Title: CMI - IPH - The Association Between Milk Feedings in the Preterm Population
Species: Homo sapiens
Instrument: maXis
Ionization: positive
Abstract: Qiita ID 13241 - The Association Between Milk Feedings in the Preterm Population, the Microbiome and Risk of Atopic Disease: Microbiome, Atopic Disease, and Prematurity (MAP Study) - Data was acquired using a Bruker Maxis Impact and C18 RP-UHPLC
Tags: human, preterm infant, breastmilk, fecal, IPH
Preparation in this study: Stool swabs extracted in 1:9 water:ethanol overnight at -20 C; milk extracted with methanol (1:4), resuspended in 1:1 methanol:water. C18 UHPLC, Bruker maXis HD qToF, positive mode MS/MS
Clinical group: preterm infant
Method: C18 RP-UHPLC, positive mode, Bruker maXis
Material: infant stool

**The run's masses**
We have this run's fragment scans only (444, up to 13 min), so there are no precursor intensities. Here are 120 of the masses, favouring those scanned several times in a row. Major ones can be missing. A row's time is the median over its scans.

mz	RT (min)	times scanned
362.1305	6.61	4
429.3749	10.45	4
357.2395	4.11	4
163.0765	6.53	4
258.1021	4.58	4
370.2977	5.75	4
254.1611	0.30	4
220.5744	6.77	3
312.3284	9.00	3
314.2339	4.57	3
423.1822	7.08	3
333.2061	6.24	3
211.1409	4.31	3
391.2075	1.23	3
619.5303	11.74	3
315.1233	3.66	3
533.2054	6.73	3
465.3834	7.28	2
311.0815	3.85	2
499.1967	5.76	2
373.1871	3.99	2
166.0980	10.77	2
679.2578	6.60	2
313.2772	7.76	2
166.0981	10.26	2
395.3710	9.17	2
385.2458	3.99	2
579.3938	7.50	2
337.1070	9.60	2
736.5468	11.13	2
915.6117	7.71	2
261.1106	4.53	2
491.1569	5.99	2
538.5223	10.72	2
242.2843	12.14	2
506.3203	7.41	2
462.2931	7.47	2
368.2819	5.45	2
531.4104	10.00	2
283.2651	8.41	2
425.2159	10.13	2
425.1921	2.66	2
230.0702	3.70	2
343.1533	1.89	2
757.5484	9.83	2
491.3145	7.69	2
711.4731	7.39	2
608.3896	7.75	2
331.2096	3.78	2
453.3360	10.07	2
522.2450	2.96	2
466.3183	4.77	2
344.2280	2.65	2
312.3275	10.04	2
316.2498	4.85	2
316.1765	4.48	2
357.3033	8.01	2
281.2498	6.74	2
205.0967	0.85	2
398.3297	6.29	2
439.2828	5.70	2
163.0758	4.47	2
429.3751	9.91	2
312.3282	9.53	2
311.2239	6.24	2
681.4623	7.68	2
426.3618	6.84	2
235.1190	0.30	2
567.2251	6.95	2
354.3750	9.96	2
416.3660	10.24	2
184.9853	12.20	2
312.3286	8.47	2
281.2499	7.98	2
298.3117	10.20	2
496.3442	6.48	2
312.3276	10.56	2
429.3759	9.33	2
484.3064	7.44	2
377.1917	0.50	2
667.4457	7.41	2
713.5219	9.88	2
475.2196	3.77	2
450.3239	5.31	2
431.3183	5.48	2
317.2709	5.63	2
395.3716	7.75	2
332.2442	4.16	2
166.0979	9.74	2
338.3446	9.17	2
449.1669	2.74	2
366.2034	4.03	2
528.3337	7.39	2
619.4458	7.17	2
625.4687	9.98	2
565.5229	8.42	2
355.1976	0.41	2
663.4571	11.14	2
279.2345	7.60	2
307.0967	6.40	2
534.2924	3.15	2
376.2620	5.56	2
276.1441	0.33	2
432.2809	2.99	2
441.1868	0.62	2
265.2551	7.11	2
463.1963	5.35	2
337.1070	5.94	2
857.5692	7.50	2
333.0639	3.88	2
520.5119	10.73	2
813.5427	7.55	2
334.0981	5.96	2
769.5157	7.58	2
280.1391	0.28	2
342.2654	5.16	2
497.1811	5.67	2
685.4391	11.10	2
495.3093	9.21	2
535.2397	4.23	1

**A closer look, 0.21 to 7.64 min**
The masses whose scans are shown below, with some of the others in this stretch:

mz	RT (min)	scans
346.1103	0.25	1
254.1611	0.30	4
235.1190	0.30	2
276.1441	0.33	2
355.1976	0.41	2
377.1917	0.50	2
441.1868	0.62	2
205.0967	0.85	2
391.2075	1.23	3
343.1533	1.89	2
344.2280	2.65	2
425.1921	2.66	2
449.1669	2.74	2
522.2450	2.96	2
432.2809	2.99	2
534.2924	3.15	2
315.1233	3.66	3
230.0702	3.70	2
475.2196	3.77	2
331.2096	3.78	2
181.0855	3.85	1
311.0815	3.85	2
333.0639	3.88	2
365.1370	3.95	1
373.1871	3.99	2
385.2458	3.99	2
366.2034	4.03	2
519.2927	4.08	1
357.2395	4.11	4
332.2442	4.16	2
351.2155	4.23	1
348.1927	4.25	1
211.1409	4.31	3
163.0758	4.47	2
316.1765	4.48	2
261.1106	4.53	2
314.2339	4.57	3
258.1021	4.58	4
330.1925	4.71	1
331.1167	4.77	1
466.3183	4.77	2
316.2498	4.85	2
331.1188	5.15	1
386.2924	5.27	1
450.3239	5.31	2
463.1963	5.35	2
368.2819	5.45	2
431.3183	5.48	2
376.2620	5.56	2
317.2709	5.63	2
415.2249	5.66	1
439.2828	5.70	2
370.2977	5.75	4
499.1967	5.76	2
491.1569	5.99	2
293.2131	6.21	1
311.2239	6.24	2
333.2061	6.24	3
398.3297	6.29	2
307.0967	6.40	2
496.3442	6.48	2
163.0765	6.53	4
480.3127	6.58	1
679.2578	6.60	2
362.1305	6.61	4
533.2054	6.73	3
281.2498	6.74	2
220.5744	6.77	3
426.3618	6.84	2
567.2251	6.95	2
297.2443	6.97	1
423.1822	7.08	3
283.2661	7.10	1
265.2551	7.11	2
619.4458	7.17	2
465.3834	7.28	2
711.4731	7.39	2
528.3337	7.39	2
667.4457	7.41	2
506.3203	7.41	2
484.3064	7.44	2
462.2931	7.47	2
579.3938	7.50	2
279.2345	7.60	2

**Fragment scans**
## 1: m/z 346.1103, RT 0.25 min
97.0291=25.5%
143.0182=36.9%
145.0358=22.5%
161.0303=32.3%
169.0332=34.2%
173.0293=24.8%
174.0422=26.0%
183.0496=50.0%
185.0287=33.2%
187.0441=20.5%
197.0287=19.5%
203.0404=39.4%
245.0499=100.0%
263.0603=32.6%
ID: Not annotated.

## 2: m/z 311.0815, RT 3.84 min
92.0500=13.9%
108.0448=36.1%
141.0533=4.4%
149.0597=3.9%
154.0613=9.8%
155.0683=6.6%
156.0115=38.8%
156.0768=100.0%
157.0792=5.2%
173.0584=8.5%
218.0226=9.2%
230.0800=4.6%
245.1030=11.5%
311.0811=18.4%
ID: [M+H]+ of C12H14N4O4S, probably Sulfadimethoxine, COc1cc(NS(=O)(=O)c2ccc(N)cc2)nc(OC)n1.
Candidates for C12H14N4O4S [M+H]+, with the chance of each: 0.79 Sulfadimethoxine, COc1cc(NS(=O)(=O)c2ccc(N)cc2)nc(OC)n1; 0.09 sulphamoprine, COc1cc(OC)nc(NS(=O)(=O)c2ccc(N)cc2)n1; 0.05 Sulfadoxine, COc1ncnc(NS(=O)(=O)c2ccc(N)cc2)c1OC; 0.07 not listed
Annotated peaks: 92.0500 = C6H6N+; 108.0448 = C6H6NO+; 154.0613 = C6H8N3O2+; 156.0115 = C6H6NO2S+; 156.0768 = C6H10N3O2+; 245.1030 = C12H13N4O2+; 311.0811 = C12H15N4O4S+ precursor

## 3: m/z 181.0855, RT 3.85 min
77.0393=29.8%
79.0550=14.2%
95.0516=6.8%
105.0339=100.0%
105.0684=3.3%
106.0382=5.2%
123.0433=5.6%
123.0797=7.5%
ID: Candidate ion formulas, none certain: C10H13O3+ 0.52. Top candidate: [M+H]+ of C10H12O3. Under C10H13O3+: assigned product ions: 123.0797 C8H11O+, 123.0433 C7H7O2+, 105.0339 C7H5O+, 79.0550 C6H7+, 77.0393 C6H5+.

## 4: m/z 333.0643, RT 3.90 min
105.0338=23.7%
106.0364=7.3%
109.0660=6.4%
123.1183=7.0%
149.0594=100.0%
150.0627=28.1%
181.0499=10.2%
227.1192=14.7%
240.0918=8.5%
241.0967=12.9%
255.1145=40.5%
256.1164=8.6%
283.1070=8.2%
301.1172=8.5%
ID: Elutes with scan 2, and the two masses fit one molecule, C12H14N4O4S, as [M+H]+ there and [M+Na]+ here. [M+Na]+ of C12H14N4O4S, probably Sulfadimethoxine, COc1cc(NS(=O)(=O)c2ccc(N)cc2)nc(OC)n1. Another ion of the same compound would help confirm this.
Annotated peaks: 105.0338 = C7H5O+; 109.0660 = C7H9O+

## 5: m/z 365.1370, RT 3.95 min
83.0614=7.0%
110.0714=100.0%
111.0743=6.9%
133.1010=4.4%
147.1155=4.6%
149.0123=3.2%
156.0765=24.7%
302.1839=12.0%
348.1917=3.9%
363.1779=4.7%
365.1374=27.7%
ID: [M+Na]+ of C20H22O5; a weak lead is Di(propylene glycol) dibenzoate, CC(COCC(C)OC(=O)c1ccccc1)OC(=O)c1ccccc1 or something close to it. Another ion of the same compound would help confirm this.

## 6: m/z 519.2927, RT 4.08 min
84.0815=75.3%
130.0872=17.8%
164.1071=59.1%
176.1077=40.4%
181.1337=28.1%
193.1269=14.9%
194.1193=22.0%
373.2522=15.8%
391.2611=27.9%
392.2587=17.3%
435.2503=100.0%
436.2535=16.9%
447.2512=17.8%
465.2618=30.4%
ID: Tentative composition C24H43N2O10+.
Annotated peaks: 84.0815 = C5H10N+; 130.0872 = C6H12NO2+; 164.1071 = C10H14NO+; 176.1077 = C11H14NO+; 181.1337 = C10H17N2O+; 194.1193 = C11H16NO2+; 373.2522 = C22H33N2O3+; 391.2611 = C22H35N2O4+; 435.2503 = C23H35N2O6+; 447.2512 = C24H35N2O6+; 465.2618 = C24H37N2O7+

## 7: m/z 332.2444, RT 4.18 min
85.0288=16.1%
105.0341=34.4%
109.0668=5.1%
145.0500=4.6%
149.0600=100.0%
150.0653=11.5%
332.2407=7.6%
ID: The ion is C17H34NO5+. A better scan would help confirm this.
Annotated peaks: 85.0288 = C4H5O2+; 105.0341 = C7H5O+; 109.0668 = C7H9O+; 145.0500 = C6H9O4+; 149.0600 = C9H9O2+; 332.2407 = C17H34NO5+ precursor

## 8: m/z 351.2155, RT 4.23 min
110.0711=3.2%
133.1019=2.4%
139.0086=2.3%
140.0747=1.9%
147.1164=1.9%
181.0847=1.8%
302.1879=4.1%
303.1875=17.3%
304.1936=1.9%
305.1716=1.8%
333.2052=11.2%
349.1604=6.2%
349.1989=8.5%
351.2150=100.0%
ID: Tentative composition C18H32NaO5+. A better scan would help confirm this.

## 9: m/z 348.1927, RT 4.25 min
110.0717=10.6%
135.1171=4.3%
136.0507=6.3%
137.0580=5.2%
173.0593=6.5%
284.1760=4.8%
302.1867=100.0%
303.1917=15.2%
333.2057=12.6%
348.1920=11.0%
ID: Tentative composition C18H26N3O4+.
Annotated peaks: 110.0717 = C5H8N3+; 135.1171 = C10H15+; 136.0507 = C6H6N3O+; 137.0580 = C3H9N2O4+; 173.0593 = C11H9O2+; 284.1760 = C17H22N3O+; 302.1867 = C17H24N3O2+; 348.1920 = C18H26N3O4+ precursor

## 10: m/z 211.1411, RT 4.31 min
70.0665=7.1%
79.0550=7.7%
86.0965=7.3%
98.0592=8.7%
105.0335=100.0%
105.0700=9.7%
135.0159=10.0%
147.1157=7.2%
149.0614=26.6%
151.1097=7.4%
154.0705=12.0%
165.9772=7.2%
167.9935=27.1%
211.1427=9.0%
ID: Low-mass fragments fit 86.0965 C5H12N+, 70.0665 C4H8N+.

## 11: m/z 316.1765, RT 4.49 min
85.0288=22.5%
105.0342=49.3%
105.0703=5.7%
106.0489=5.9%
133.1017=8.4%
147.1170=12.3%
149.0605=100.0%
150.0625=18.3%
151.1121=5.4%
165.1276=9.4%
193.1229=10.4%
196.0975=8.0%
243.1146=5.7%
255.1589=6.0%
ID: [M+NH4]+ of C15H22O6, probably 2-[2-[2-(2-hydroxyethoxy)ethoxy]ethoxy]ethyl benzoate, O=C(OCCOCCOCCOCCO)c1ccccc1. Class: Benzene and substituted derivatives.
Candidates for C15H22O6 [M+NH4]+, with the chance of each: 0.74 2-[2-[2-(2-hydroxyethoxy)ethoxy]ethoxy]ethyl benzoate, O=C(OCCOCCOCCOCCO)c1ccccc1; 0.26 not listed
Annotated peaks: 85.0288 = C4H5O2+; 105.0342 = C7H5O+ benzoyl; 105.0703 = C8H9+; 133.1017 = C10H13+; 147.1170 = C11H15+; 149.0605 = C9H9O2+; 151.1121 = C10H15O+; 165.1276 = C11H17O+; 193.1229 = C12H17O2+; 196.0975 = C10H14NO3+; 255.1589 = C14H23O4+

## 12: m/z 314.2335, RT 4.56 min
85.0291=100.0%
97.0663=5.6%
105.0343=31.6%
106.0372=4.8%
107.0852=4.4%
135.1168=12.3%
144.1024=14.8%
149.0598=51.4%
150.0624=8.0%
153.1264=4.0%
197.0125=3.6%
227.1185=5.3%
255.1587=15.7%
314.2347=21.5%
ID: Lipid: CAR 10:1 (C17H31NO4, [M+H]+).
Annotated peaks: 85.0291 = C4H5O2+; 97.0663 = C6H9O+; 105.0343 = C7H5O+; 107.0852 = C8H11+; 135.1168 = C10H15+; 144.1024 = C7H14NO2+; 149.0598 = C9H9O2+; 153.1264 = C10H17O+; 255.1587 = C14H23O4+; 314.2347 = C17H32NO4+ precursor

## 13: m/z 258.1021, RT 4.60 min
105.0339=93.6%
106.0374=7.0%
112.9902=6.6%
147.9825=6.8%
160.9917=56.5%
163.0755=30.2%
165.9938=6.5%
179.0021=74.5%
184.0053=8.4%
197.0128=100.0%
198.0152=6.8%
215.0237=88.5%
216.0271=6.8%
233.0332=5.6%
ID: Likely calcium adduct ion: CaC10H20NO4+.

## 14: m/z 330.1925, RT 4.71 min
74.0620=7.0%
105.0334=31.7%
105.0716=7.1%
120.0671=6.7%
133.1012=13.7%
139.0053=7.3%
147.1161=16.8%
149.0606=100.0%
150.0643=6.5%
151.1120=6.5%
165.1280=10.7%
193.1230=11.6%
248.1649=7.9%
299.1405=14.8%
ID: Likely formula C16H24O6 ([M+NH4]+, ion C16H28NO6+).
Candidates for C16H24O6 [M+NH4]+, with the chance of each: 0.46 2-[2-[2-(2-methoxyethoxy)ethoxy]ethoxy]ethyl benzoate, COCCOCCOCCOCCOC(=O)c1ccccc1; 0.54 not listed
Annotated peaks: 105.0334 = C7H5O+; 105.0716 = C8H9+; 133.1012 = C10H13+; 147.1161 = C11H15+; 149.0606 = C9H9O2+; 151.1120 = C10H15O+; 165.1280 = C11H17O+; 193.1230 = C12H17O2+; 248.1649 = C15H22NO2+

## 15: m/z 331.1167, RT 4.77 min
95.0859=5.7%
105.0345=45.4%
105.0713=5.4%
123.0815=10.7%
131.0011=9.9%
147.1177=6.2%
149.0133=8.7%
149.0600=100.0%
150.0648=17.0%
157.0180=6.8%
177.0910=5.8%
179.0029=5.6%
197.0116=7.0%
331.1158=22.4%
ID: Likely formula C16H20O6 ([M+Na]+, ion C16H20NaO6+).
Candidates for C16H20O6 [M+Na]+, with the chance of each: 0.09 2-[2-(2-prop-2-enoyloxyethoxy)ethoxy]ethyl benzoate, C=CC(=O)OCCOCCOCCOC(=O)c1ccccc1; 0.08 CCOC(=O)CC1(C2(c3ccccc3)OCCO2)OCCO1; 0.83 not listed
Annotated peaks: 95.0859 = C7H11+; 105.0345 = C7H5O+; 105.0713 = C8H9+; 123.0815 = C8H11O+; 147.1177 = C11H15+; 149.0600 = C9H9O2+; 331.1158 = C16H20NaO6+ precursor

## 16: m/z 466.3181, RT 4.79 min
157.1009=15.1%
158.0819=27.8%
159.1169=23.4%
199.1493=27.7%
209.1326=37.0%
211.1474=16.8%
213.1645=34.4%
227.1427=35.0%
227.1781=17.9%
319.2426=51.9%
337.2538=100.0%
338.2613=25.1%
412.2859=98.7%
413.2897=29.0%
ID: Tentative: glycocholic acid (C26H43NO6, [M+H]+), CC(CCC(=O)NCC(=O)O)C1CCC2C3C(O)CC4CC(O)CCC4(C)C3CC(O)C12C, or a close isomer.
Annotated peaks: 157.1009 = C12H13+; 158.0819 = C7H12NO3+; 159.1169 = C12H15+; 199.1493 = C15H19+; 209.1326 = C16H17+; 211.1474 = C16H19+; 213.1645 = C16H21+; 227.1427 = C16H19O+; 227.1781 = C17H23+; 319.2426 = C24H31+; 337.2538 = C24H33O+; 412.2859 = C26H38NO3+

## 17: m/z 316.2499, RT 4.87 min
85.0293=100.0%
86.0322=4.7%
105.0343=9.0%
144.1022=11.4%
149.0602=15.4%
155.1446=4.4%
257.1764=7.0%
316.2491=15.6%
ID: [M+H]+ of CAR 10:0, C17H33NO4 (rule-based lipid annotation).
Annotated peaks: 85.0293 = C4H5O2+; 105.0343 = C7H5O+; 144.1022 = C7H14NO2+; 149.0602 = C9H9O2+; 155.1446 = C10H19O+; 257.1764 = C14H25O4+; 316.2491 = C17H34NO4+ precursor

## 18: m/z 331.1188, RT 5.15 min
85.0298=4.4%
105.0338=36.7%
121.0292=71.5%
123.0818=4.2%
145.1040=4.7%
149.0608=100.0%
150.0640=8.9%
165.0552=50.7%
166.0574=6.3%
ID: Likely formula C18H18O6 ([M+H]+, ion C18H19O6+).
Candidates for C18H18O6 [M+H]+, with the chance of each: 0.17 O=C(OCCOCCOC(=O)c1ccc(O)cc1)c1ccccc1 (in silico); 0.06 O=C(OCCOCCOC(=O)c1ccccc1O)c1ccccc1 (in silico); 0.77 not listed
Annotated peaks: 85.0298 = C4H5O2+; 105.0338 = C7H5O+; 121.0292 = C7H5O2+; 123.0818 = C8H11O+; 149.0608 = C9H9O2+; 165.0552 = C9H9O3+

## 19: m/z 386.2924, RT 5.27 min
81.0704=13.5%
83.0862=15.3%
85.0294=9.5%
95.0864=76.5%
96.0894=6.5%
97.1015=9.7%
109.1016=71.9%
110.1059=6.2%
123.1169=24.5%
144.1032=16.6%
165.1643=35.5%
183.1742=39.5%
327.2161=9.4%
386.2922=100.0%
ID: Likely formula C21H39NO5 ([M+H]+, ion C21H40NO5+).
Annotated peaks: 81.0704 = C6H9+; 83.0862 = C6H11+; 85.0294 = C4H5O2+; 95.0864 = C7H11+; 97.1015 = C7H13+; 109.1016 = C8H13+; 123.1169 = C9H15+; 144.1032 = C7H14NO2+; 165.1643 = C12H21+; 183.1742 = C12H23O+; 327.2161 = C18H31O5+; 386.2922 = C21H40NO5+ precursor

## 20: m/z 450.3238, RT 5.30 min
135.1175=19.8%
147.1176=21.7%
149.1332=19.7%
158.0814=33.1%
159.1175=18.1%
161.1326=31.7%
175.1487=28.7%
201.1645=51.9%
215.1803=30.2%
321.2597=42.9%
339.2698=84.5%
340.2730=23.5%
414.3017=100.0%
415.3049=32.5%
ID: [M+H]+ of Glycoursodeoxycholic acid (C26H43NO5); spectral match. CC(CCC(=O)NCC(=O)O)C1CCC2C3C(O)CC4CC(O)CCC4(C)C3CCC12C Could also be glycodeoxycholic acid (CC(CCC(=O)NCC(=O)O)C1CCC2C3CCC4CC(O)CCC4(C)C3CC(O)C12C).
Annotated peaks: 135.1175 = C10H15+; 147.1176 = C11H15+; 149.1332 = C11H17+; 158.0814 = C7H12NO3+; 159.1175 = C12H15+; 161.1326 = C12H17+; 175.1487 = C13H19+; 201.1645 = C15H21+; 215.1803 = C16H23+; 321.2597 = C24H33+; 339.2698 = C24H35O+; 414.3017 = C26H40NO3+

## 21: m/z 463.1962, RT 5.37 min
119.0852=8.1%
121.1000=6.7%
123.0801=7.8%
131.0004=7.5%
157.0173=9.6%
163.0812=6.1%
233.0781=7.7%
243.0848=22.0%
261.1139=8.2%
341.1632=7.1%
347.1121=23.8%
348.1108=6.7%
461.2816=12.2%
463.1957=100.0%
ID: Likely formula C22H32O9 ([M+Na]+, ion C22H32NaO9+). A better scan would help confirm this.
Annotated peaks: 233.0781 = C11H14NaO4+; 261.1139 = C15H17O4+; 341.1632 = C17H25O7+; 347.1121 = C16H20NaO7+; 463.1957 = C22H32NaO9+ precursor

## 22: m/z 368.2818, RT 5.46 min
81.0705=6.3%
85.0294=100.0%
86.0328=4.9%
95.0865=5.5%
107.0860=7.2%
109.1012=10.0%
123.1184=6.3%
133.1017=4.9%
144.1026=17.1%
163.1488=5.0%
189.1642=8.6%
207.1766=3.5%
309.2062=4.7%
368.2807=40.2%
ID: Fragments are those of a acylcarnitine. Mass fits CAR 14:2, C21H37NO4, as [M+H]+.
Annotated peaks: 81.0705 = C6H9+; 85.0294 = C4H5O2+; 95.0865 = C7H11+; 107.0860 = C8H11+; 109.1012 = C8H13+; 123.1184 = C9H15+; 133.1017 = C10H13+; 144.1026 = C7H14NO2+; 163.1488 = C12H19+; 189.1642 = C14H21+; 309.2062 = C18H29O4+; 368.2807 = C21H38NO4+ precursor

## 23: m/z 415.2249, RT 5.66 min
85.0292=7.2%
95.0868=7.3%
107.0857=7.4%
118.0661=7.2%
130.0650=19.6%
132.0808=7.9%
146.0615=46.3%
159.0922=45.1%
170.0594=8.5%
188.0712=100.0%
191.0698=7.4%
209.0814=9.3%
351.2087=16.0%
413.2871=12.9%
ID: Likely formula C23H30N2O5 ([M+H]+, ion C23H31N2O5+). Class: Carboxylic acids and derivatives.
Annotated peaks: 85.0292 = C4H5O2+; 95.0868 = C7H11+; 107.0857 = C8H11+; 118.0661 = C8H8N+; 130.0650 = C9H8N+; 132.0808 = C9H10N+; 146.0615 = C9H8NO+; 159.0922 = C10H11N2+; 170.0594 = C11H8NO+; 188.0712 = C11H10NO2+; 191.0698 = C11H11O3+; 209.0814 = C11H13O4+; 351.2087 = C22H27N2O2+

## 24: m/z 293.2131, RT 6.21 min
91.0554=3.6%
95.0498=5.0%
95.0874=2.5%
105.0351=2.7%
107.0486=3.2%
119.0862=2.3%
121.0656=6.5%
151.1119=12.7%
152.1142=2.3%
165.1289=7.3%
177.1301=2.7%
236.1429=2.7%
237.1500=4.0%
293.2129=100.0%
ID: The ion is C18H29O3+.
Annotated peaks: 91.0554 = C7H7+; 95.0498 = C6H7O+; 95.0874 = C7H11+; 105.0351 = C7H5O+; 107.0486 = C7H7O+; 119.0862 = C9H11+; 121.0656 = C8H9O+; 151.1119 = C10H15O+; 165.1289 = C11H17O+; 177.1301 = C12H17O+; 237.1500 = C14H21O3+; 293.2129 = C18H29O3+ precursor

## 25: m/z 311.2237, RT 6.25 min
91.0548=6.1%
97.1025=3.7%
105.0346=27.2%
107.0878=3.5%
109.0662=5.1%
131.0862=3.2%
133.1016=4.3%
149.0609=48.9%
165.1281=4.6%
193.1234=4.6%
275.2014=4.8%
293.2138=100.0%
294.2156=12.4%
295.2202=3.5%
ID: The ion is C18H31O4+.
Annotated peaks: 91.0548 = C7H7+; 105.0346 = C7H5O+; 109.0662 = C7H9O+; 133.1016 = C10H13+; 149.0609 = C9H9O2+; 165.1281 = C11H17O+; 193.1234 = C12H17O2+; 275.2014 = C18H27O2+; 293.2138 = C18H29O3+

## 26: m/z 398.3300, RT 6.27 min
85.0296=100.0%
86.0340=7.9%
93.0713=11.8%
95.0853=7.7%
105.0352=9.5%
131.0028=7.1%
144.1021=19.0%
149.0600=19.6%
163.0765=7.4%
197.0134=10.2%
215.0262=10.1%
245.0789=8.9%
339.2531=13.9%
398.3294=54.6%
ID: acylcarnitine; CAR 16:1; C23H43NO4; [M+H]+.
Annotated peaks: 85.0296 = C4H5O2+; 93.0713 = C7H9+; 95.0853 = C7H11+; 105.0352 = C7H5O+; 144.1021 = C7H14NO2+; 149.0600 = C9H9O2+; 163.0765 = C10H11O2+; 339.2531 = C20H35O4+; 398.3294 = C23H44NO4+ precursor

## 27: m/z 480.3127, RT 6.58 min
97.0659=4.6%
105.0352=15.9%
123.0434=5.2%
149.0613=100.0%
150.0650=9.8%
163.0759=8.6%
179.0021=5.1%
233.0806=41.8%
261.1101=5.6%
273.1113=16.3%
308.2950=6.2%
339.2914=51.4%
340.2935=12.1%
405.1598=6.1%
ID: Fragments are those of a lysophosphatidylethanolamine. Mass fits LPE 18:1, C23H46NO7P, as [M+H]+.
Annotated peaks: 97.0659 = C6H9O+; 105.0352 = C7H5O+; 123.0434 = C7H7O2+; 149.0613 = C9H9O2+; 163.0759 = C10H11O2+; 273.1113 = C9H22O7P+; 308.2950 = C20H38NO+; 339.2914 = C21H39O3+

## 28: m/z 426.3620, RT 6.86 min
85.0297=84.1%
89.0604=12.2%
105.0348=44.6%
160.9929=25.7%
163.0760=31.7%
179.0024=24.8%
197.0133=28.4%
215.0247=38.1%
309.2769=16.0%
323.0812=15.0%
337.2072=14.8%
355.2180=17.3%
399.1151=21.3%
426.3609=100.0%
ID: Level 3: CAR 18:1 | C25H47NO4 | [M+H]+. The chain is known only by its carbons and double bonds.
Annotated peaks: 85.0297 = C4H5O2+; 105.0348 = C7H5O+; 163.0760 = C10H11O2+; 309.2769 = C20H37O2+; 426.3609 = C25H48NO4+ precursor

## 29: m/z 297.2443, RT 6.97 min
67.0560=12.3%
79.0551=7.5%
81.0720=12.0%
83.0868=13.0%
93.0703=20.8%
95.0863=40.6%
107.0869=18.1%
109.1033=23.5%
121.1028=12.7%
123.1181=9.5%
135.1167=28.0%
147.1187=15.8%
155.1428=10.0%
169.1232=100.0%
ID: The ion is C18H33O3+.
Annotated peaks: 67.0560 = C5H7+; 79.0551 = C6H7+; 81.0720 = C6H9+; 83.0868 = C6H11+; 93.0703 = C7H9+; 95.0863 = C7H11+; 107.0869 = C8H11+; 109.1033 = C8H13+; 121.1028 = C9H13+; 123.1181 = C9H15+; 135.1167 = C10H15+; 147.1187 = C11H15+; 155.1428 = C10H19O+; 169.1232 = C10H17O2+

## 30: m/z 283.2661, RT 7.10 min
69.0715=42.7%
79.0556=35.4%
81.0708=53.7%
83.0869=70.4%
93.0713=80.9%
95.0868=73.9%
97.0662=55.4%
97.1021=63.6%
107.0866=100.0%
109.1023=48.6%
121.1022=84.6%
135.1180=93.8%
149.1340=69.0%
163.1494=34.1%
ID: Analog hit: Lactobacillic acid | CCCCCCC1CC1CCCCCCCCCC(=O)O | [M+H]+ | delta -14.0157 | -CH2. That gives C18H34O2 ([M+H]+). Probably one CH2 fewer (demethylated form or lower homolog); the site is not known. The formula is firmer than the structure.
Annotated peaks: 69.0715 = C5H9+; 79.0556 = C6H7+; 81.0708 = C6H9+; 83.0869 = C6H11+; 93.0713 = C7H9+; 95.0868 = C7H11+; 97.0662 = C6H9O+; 97.1021 = C7H13+; 107.0866 = C8H11+; 109.1023 = C8H13+; 121.1022 = C9H13+; 135.1180 = C10H15+; 149.1340 = C11H17+

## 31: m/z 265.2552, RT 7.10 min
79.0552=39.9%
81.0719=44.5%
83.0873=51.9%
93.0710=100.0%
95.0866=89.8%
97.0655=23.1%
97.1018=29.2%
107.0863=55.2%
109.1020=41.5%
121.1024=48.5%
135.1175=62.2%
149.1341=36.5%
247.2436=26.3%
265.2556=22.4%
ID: Appears at about the same time as scan 30, and together they fit one molecule, C18H34O2, as [M+H]+ there and [M+H-H2O]+ here. That would make the ion C18H33O+.
Annotated peaks: 79.0552 = C6H7+; 81.0719 = C6H9+; 83.0873 = C6H11+; 93.0710 = C7H9+; 95.0866 = C7H11+; 97.0655 = C6H9O+; 97.1018 = C7H13+; 107.0863 = C8H11+; 109.1020 = C8H13+; 121.1024 = C9H13+; 135.1175 = C10H15+; 149.1341 = C11H17+; 247.2436 = C18H31+; 265.2556 = C18H33O+ precursor

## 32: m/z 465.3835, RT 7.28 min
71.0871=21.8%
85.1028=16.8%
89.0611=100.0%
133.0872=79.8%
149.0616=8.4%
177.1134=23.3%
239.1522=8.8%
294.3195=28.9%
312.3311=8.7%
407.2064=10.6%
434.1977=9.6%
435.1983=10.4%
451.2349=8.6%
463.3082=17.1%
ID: Likely formula C25H52O7 ([M+H]+, ion C25H53O7+).
Candidates for C25H52O7 [M+H]+, with the chance of each: 0.42 CCCCCCCCCCCCCOCCOCCOCCOCCOCCOCCO; 0.05 CC(C)CCCCCCCCCCOCCOCCOCCOCCOCCOCCO; 0.53 not listed
Annotated peaks: 71.0871 = C5H11+; 85.1028 = C6H13+; 149.0616 = C9H9O2+; 239.1522 = C10H23O6+

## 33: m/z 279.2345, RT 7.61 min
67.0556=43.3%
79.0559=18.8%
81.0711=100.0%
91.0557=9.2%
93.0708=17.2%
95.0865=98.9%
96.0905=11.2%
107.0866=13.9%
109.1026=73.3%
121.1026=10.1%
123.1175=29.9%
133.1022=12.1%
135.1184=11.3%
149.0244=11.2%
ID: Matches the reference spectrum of FA 18:3: C18H30O2, ion [M+H]+.
Annotated peaks: 67.0556 = C5H7+; 79.0559 = C6H7+; 81.0711 = C6H9+; 93.0708 = C7H9+; 95.0865 = C7H11+; 107.0866 = C8H11+; 109.1026 = C8H13+; 121.1026 = C9H13+; 123.1175 = C9H15+; 133.1022 = C10H13+; 135.1184 = C10H15+

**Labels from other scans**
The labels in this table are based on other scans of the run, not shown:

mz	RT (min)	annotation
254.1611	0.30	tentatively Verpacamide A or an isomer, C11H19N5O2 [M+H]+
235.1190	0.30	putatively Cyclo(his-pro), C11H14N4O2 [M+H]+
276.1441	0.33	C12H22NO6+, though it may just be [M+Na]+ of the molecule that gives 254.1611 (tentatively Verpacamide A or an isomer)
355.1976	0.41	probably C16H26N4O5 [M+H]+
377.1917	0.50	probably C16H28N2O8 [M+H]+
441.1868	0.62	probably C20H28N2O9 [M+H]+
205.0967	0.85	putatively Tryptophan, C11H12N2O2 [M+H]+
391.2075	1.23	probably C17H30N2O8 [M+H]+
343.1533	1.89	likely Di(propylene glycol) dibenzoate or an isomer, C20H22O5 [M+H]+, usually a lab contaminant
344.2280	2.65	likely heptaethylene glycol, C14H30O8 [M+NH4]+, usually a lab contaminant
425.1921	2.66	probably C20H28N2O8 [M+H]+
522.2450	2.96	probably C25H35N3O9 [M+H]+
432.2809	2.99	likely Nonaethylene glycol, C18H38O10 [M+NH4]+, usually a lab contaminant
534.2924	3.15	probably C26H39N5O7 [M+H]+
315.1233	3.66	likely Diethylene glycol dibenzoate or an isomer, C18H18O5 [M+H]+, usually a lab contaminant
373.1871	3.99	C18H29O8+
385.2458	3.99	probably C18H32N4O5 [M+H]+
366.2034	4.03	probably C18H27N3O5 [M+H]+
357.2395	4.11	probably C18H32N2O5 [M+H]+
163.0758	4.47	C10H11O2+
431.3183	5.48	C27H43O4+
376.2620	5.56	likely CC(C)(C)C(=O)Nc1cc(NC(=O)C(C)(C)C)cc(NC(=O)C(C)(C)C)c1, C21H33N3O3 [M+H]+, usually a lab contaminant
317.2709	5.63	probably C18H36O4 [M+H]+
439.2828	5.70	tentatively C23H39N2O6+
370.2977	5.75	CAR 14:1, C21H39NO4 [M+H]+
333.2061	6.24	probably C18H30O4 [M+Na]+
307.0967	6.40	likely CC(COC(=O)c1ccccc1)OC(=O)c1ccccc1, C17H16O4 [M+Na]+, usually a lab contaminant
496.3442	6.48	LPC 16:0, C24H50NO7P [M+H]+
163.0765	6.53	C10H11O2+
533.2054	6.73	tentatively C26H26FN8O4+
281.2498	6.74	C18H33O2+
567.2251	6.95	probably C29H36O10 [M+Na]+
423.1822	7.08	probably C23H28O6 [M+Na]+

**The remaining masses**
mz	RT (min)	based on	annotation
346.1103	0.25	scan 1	unknown
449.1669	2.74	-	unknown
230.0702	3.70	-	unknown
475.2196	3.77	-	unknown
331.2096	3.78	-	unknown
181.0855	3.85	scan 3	unknown
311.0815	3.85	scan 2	likely Sulfadimethoxine, C12H14N4O4S [M+H]+, often an added standard
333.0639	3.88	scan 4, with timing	probably [M+Na]+ of the molecule that gives 311.0815 (likely Sulfadimethoxine), often an added standard
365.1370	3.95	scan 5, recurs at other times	tentatively Di(propylene glycol) dibenzoate or an isomer, C20H22O5 [M+Na]+, usually a lab contaminant (perhaps background, or a peak's tail)
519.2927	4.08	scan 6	tentatively C24H43N2O10+
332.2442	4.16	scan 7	probably C17H34NO5+
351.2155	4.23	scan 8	tentatively C18H32NaO5+
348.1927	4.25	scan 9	tentatively C18H26N3O4+
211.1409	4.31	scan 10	unknown
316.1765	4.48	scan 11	likely 2-[2-[2-(2-hydroxyethoxy)ethoxy]ethoxy]ethyl benzoate, C15H22O6 [M+NH4]+, usually a lab contaminant
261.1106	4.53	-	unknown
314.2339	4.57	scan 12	CAR 10:1, C17H31NO4 [M+H]+
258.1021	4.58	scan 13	probably a calcium adduct ion
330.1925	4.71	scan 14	probably C16H24O6 [M+NH4]+
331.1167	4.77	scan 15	probably C16H20O6 [M+Na]+
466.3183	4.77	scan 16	tentatively glycocholic acid or an isomer, C26H43NO6 [M+H]+
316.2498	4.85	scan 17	CAR 10:0, C17H33NO4 [M+H]+
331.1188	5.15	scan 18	probably C18H18O6 [M+H]+
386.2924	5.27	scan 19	probably C21H39NO5 [M+H]+
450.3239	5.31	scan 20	putatively Glycoursodeoxycholic acid or an isomer, C26H43NO5 [M+H]+
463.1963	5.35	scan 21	probably C22H32O9 [M+Na]+
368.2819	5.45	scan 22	CAR 14:2, C21H37NO4 [M+H]+
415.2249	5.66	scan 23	probably C23H30N2O5 [M+H]+
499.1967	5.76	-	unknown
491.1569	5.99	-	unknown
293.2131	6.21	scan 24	C18H29O3+
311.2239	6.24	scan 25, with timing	probably [M+H]+ of the molecule that gives 333.2061 (C18H30O4)
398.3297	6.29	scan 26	CAR 16:1, C23H43NO4 [M+H]+
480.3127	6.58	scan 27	LPE 18:1, C23H46NO7P [M+H]+
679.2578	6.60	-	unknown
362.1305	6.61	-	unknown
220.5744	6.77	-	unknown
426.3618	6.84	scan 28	CAR 18:1, C25H47NO4 [M+H]+
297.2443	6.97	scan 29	C18H33O3+
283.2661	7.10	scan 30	probably C18H34O2 [M+H]+
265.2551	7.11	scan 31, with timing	probably [M+H-H2O]+ of the molecule that gives 283.2661 (C18H34O2)
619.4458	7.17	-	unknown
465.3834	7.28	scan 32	probably C25H52O7 [M+H]+
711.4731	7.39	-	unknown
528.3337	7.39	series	probably a PEG-type polymer or detergent, in a series 44.026 Da apart in neutral mass
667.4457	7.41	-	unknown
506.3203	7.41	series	probably a PEG-type polymer or detergent, in a series 44.026 Da apart in neutral mass
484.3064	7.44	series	probably a PEG-type polymer or detergent, in a series 44.026 Da apart in neutral mass
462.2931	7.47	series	probably a PEG-type polymer or detergent, in a series 44.026 Da apart in neutral mass
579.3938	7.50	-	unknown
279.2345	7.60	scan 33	putatively FA 18:3, C18H30O2 [M+H]+

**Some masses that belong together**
- At 3.85 min, 2 masses probably come from one molecule, likely Sulfadimethoxine (C12H14N4O4S), often an added standard: 311.0815 [M+H]+ and 333.0639 [M+Na]+.
- At 6.24 min, 2 masses probably come from one molecule, C18H30O4: 333.2061 [M+Na]+ and 311.2239 [M+H]+.
- At 7.10 min, 2 masses probably come from one molecule, C18H34O2: 283.2661 [M+H]+ and 265.2551 [M+H-H2O]+.